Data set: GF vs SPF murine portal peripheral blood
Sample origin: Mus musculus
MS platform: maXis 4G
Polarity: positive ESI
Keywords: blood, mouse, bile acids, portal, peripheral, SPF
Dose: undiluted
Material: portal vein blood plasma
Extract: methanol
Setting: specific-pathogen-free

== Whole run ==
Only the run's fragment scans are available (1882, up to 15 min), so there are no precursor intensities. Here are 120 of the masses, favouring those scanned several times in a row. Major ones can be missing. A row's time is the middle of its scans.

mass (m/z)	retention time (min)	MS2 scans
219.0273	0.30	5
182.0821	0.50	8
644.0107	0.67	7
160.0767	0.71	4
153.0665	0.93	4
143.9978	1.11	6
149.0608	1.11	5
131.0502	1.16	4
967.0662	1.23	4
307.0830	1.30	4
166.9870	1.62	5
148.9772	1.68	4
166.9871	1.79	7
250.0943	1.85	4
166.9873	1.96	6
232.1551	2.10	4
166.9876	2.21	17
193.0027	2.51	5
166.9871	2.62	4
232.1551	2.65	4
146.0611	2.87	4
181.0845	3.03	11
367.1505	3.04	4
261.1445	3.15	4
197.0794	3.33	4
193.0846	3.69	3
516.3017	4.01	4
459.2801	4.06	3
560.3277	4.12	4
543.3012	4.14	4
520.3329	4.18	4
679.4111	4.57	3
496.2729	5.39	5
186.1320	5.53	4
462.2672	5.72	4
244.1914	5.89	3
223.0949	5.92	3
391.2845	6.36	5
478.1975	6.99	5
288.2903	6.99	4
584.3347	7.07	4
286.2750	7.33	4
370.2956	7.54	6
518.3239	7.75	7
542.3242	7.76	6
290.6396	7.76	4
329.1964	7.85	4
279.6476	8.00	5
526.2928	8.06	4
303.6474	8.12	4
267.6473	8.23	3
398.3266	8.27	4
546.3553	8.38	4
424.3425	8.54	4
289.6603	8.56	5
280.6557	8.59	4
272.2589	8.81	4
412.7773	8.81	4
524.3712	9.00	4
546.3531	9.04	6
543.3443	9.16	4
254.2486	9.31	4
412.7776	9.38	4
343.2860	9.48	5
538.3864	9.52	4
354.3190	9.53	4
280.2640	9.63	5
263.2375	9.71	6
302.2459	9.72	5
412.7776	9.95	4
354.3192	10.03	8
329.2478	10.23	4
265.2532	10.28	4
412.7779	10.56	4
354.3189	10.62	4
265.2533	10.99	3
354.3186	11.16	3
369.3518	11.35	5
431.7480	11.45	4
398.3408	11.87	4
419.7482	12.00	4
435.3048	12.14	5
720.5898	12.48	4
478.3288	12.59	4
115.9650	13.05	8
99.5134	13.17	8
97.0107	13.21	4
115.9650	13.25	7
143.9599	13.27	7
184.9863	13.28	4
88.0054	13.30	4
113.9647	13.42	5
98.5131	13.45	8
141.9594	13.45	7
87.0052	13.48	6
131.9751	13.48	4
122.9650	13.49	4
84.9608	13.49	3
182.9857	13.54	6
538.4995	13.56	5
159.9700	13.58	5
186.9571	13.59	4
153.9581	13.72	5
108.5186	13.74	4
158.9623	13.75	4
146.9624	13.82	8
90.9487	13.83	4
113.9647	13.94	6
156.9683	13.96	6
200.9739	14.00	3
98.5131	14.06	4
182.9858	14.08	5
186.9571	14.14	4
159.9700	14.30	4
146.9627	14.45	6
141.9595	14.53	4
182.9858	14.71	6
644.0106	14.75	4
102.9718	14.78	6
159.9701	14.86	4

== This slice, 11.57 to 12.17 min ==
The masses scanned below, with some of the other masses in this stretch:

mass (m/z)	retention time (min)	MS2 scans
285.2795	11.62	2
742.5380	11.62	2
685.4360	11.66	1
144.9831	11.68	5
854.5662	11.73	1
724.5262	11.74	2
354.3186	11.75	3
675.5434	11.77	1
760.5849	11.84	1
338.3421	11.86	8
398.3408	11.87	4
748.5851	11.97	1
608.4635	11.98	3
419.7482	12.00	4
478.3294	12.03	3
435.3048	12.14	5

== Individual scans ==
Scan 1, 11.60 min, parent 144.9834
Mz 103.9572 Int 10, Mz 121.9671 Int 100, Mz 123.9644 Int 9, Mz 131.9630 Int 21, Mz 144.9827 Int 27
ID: Best ion formula, uncertain: C5H2N2NaS+. The call may need more than this one scan. Some main peaks are unassigned, so the spectrum may be mixed.

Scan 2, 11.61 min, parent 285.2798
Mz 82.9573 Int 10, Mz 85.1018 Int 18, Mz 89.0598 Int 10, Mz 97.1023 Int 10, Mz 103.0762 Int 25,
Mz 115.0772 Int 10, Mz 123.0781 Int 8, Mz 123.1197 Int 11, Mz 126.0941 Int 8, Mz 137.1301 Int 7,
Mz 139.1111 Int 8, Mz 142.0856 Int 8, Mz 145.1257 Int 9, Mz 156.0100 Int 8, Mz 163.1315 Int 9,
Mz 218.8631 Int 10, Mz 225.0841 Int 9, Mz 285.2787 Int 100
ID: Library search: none. No formula scored well. By mass alone: 103.0762 C5H11O2+, 97.1023 C7H13+, 89.0598 C4H9O2+, 85.1018 C6H13+. Often a marker: 89.0598 (polyethylene glycol unit); isomers are possible.

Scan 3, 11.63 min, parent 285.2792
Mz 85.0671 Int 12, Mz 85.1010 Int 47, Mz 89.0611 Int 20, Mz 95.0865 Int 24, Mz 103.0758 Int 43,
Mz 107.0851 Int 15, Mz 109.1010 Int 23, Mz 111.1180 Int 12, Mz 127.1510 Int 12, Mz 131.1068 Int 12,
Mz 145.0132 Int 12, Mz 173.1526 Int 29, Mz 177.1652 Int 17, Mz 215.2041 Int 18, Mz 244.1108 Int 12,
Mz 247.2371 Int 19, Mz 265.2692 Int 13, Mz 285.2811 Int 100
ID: Likely formula C18H36O2 ([M+H]+, ion C18H37O2+).

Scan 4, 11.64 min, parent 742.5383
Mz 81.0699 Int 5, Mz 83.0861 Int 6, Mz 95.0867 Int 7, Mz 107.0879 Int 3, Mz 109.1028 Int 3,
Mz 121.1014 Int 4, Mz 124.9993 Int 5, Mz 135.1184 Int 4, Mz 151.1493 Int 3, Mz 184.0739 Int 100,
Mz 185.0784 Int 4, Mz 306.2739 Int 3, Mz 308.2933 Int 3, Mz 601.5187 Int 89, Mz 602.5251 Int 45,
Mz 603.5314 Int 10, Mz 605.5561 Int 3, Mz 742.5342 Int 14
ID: Composition C41H77NO8P+; not identified further.

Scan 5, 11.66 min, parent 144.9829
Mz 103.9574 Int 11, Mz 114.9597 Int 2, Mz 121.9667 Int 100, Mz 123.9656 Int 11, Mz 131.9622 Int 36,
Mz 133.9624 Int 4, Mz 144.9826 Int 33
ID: Best ion formula, uncertain: C5H2N2NaS+. The call may need more than this one scan. Some main peaks are unassigned, so the spectrum may be mixed.

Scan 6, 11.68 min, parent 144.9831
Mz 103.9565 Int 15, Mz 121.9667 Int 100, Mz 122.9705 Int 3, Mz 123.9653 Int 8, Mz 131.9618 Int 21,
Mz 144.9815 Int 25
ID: Best ion formula, uncertain: C5H2N2NaS+. The call may need more than this one scan. Some main peaks are unassigned, so the spectrum may be mixed.

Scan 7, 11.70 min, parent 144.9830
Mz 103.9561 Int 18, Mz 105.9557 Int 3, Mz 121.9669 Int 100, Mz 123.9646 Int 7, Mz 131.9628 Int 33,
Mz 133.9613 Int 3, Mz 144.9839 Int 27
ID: Best ion formula, uncertain: C5H2N2NaS+. The call may need more than this one scan. Some main peaks are unassigned, so the spectrum may be mixed.

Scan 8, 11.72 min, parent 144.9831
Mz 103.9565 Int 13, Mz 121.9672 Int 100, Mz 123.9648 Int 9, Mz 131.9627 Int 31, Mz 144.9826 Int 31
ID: Best ion formula, uncertain: C5H2N2NaS+. The call may need more than this one scan. Some main peaks are unassigned, so the spectrum may be mixed.

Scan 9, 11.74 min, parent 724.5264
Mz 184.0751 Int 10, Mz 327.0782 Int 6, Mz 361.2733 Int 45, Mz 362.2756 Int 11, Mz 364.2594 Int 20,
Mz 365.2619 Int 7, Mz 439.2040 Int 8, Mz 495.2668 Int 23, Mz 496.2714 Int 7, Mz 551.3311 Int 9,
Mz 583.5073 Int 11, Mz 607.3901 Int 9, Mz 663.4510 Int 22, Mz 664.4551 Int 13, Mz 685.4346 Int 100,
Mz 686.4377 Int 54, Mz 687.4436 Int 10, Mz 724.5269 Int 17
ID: Composition C41H75NO7P+; not identified further. Some main peaks are unassigned, so the spectrum may be mixed.

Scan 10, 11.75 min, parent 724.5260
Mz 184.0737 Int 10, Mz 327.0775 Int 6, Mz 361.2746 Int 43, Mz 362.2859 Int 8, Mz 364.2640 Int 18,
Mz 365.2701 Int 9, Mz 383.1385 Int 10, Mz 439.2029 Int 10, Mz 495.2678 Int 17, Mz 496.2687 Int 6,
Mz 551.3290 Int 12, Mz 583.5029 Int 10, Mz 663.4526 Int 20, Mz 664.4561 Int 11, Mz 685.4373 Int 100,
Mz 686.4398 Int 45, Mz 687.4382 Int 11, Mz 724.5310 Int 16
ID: Composition C41H75NO7P+; not identified further. Some main peaks are unassigned, so the spectrum may be mixed.

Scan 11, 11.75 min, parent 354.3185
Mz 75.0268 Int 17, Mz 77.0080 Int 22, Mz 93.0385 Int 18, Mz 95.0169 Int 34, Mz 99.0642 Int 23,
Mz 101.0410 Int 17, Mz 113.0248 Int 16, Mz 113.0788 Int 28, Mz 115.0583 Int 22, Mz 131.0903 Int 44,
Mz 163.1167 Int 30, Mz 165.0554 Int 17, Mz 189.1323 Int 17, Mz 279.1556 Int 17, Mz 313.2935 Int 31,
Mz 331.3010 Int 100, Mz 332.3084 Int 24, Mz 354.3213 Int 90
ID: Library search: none. No formula scored well.

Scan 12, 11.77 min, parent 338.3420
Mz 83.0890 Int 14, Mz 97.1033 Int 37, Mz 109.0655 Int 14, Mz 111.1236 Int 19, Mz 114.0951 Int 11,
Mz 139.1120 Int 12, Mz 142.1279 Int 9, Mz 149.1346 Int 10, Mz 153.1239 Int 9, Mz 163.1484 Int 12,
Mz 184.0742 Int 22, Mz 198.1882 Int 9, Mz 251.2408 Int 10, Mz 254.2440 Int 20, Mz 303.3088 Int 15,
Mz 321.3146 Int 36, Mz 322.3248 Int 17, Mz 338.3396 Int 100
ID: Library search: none. No formula scored well. By mass alone: 109.0655 C7H9O+.

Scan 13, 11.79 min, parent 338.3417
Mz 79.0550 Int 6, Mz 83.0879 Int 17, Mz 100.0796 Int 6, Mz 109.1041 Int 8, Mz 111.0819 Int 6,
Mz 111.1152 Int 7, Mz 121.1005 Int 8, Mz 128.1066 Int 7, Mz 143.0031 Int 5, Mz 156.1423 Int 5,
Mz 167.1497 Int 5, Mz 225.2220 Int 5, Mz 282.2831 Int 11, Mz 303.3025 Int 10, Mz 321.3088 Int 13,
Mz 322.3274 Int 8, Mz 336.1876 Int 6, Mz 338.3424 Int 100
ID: Best ion formula, uncertain: C22H44NO+.

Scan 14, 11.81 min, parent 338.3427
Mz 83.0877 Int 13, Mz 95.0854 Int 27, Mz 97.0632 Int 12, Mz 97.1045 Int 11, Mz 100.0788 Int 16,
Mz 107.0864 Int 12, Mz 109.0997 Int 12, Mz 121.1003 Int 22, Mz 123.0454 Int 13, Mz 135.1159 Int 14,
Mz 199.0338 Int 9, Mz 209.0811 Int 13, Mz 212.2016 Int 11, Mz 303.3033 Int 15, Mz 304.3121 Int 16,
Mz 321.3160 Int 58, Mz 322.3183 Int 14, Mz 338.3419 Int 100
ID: A weak lead: FA 22:1 amide, C22H43NO, [M+H]+.

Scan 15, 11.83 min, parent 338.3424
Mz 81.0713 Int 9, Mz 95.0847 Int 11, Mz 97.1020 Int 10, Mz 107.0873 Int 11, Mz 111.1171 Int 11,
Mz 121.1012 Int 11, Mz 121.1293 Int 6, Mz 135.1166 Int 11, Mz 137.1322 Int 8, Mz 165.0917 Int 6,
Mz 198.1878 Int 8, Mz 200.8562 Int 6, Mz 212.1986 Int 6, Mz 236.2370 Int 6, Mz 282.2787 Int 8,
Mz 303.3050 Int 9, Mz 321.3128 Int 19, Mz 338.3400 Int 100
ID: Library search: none. No formula scored well. By mass alone: 111.1171 C8H15+, 97.1020 C7H13+.

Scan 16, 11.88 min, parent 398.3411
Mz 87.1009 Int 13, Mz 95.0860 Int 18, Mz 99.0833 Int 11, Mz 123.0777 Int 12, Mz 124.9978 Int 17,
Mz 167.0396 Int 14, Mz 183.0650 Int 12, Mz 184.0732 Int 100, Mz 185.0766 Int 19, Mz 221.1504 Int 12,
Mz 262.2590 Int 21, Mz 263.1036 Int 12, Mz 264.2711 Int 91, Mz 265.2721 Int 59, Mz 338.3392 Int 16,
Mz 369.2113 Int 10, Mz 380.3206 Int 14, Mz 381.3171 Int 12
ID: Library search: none. No formula scored well. Mass differences fit NH3 to 381.3171. By mass alone: 95.0860 C7H11+.

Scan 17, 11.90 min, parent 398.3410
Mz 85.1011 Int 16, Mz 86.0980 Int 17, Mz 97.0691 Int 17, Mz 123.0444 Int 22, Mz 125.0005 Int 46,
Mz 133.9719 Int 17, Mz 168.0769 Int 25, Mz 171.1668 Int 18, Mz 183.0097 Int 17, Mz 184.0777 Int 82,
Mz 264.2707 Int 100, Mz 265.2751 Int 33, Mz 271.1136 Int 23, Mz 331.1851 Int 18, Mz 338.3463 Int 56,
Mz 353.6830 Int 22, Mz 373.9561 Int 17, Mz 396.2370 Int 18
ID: Best ion formula, uncertain: C27H44NO+. Some main peaks are unassigned, so the spectrum may be mixed.

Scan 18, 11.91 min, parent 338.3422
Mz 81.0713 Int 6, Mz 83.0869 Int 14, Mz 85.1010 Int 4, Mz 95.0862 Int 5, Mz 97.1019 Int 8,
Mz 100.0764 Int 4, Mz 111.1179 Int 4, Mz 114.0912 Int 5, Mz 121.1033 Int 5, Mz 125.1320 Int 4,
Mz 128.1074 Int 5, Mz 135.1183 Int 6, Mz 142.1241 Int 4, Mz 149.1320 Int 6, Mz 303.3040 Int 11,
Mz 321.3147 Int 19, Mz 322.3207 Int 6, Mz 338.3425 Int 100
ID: Composition C22H44NO+; not identified further. This scan alone may not settle the call.
Peaks: 338.3425: C22H44NO+ precursor; 142.1241: C8H16NO+ (loss of C14H28); 135.1183: C10H15+; 128.1074: C7H14NO+; 114.0912: C6H12NO+; 111.1179: C8H15+; 100.0764: C5H10NO+; 97.1019: C7H13+; 95.0862: C7H11+; 85.1010: C6H13+; 83.0869: C6H11+; 81.0713: C6H9+

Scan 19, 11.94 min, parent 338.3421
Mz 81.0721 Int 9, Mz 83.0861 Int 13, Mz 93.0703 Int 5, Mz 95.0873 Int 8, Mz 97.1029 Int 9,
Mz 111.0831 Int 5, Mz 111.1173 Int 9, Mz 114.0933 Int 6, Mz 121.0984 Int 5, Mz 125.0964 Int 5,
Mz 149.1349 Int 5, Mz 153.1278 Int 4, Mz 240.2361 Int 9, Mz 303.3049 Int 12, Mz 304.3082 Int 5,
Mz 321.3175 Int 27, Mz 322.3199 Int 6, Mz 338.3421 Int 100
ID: Likely the lipid FA 22:1 amide (C22H43NO, [M+H]+).

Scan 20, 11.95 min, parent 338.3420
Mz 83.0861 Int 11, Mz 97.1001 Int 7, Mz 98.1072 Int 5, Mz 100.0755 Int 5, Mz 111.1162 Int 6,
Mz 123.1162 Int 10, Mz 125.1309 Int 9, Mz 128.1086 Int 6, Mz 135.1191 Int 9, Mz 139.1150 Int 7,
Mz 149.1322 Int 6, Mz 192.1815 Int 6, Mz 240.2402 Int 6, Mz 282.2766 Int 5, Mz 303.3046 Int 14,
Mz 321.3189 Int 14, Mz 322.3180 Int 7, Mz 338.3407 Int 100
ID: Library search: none. No formula scored well. By mass alone: 83.0861 C6H11+.

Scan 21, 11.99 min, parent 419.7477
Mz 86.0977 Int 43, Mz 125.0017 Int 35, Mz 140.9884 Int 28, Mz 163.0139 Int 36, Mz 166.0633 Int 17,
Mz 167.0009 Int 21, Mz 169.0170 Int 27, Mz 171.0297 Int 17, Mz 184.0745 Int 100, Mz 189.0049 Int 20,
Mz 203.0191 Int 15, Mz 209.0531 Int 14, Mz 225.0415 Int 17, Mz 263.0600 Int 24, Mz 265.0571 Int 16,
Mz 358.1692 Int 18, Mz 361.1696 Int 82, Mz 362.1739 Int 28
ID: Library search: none. No formula scored well.

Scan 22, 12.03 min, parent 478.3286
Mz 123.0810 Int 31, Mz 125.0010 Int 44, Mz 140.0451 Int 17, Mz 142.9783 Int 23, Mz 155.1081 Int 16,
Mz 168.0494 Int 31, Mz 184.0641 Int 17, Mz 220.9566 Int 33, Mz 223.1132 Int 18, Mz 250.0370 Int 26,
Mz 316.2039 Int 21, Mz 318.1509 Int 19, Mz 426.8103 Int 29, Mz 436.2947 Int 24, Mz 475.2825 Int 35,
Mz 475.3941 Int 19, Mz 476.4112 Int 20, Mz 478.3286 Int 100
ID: Best ion formula, uncertain: C24H49NO6P+. This scan alone may not settle the call.

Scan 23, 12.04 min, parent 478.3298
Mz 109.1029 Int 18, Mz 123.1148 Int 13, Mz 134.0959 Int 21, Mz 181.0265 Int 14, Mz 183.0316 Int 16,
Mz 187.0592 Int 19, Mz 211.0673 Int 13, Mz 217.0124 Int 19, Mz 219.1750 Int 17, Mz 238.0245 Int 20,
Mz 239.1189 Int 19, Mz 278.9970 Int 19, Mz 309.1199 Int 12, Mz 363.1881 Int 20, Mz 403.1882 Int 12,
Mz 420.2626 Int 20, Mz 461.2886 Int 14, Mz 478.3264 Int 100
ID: Best ion formula, uncertain: C24H49NO6P+.

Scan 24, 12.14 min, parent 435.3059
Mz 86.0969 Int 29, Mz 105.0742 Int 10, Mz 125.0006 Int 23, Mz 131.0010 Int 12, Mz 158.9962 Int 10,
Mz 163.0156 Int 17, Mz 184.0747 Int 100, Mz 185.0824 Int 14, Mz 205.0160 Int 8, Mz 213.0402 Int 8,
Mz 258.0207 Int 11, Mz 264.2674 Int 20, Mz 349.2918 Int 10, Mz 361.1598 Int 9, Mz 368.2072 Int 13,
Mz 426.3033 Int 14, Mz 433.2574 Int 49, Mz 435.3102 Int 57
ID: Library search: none. No formula scored well. By mass alone: 86.0969 C5H12N+.

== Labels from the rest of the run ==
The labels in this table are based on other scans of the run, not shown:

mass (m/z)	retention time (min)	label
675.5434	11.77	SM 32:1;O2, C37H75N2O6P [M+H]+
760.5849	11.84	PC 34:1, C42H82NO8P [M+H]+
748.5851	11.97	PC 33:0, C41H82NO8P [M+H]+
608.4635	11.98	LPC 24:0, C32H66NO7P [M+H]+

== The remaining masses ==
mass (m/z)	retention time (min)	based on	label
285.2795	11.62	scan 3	probably C18H36O2 [M+H]+
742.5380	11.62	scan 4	probably C41H77NO8P+
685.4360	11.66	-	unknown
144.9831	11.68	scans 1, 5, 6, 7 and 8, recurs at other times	tentatively C5H2N2NaS+ (the spectrum may be mixed) (perhaps background, or a peak's tail)
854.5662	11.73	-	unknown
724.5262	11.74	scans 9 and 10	probably C41H75NO7P+ (the spectrum may be mixed)
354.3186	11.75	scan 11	unknown
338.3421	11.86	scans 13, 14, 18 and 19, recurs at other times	likely FA 22:1 amide, C22H43NO [M+H]+, usually a lab contaminant (perhaps background, or a peak's tail)
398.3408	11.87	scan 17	tentatively C27H44NO+ (the spectrum may be mixed)
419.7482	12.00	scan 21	unknown
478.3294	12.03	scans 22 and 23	tentatively C24H49NO6P+
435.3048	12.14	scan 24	unknown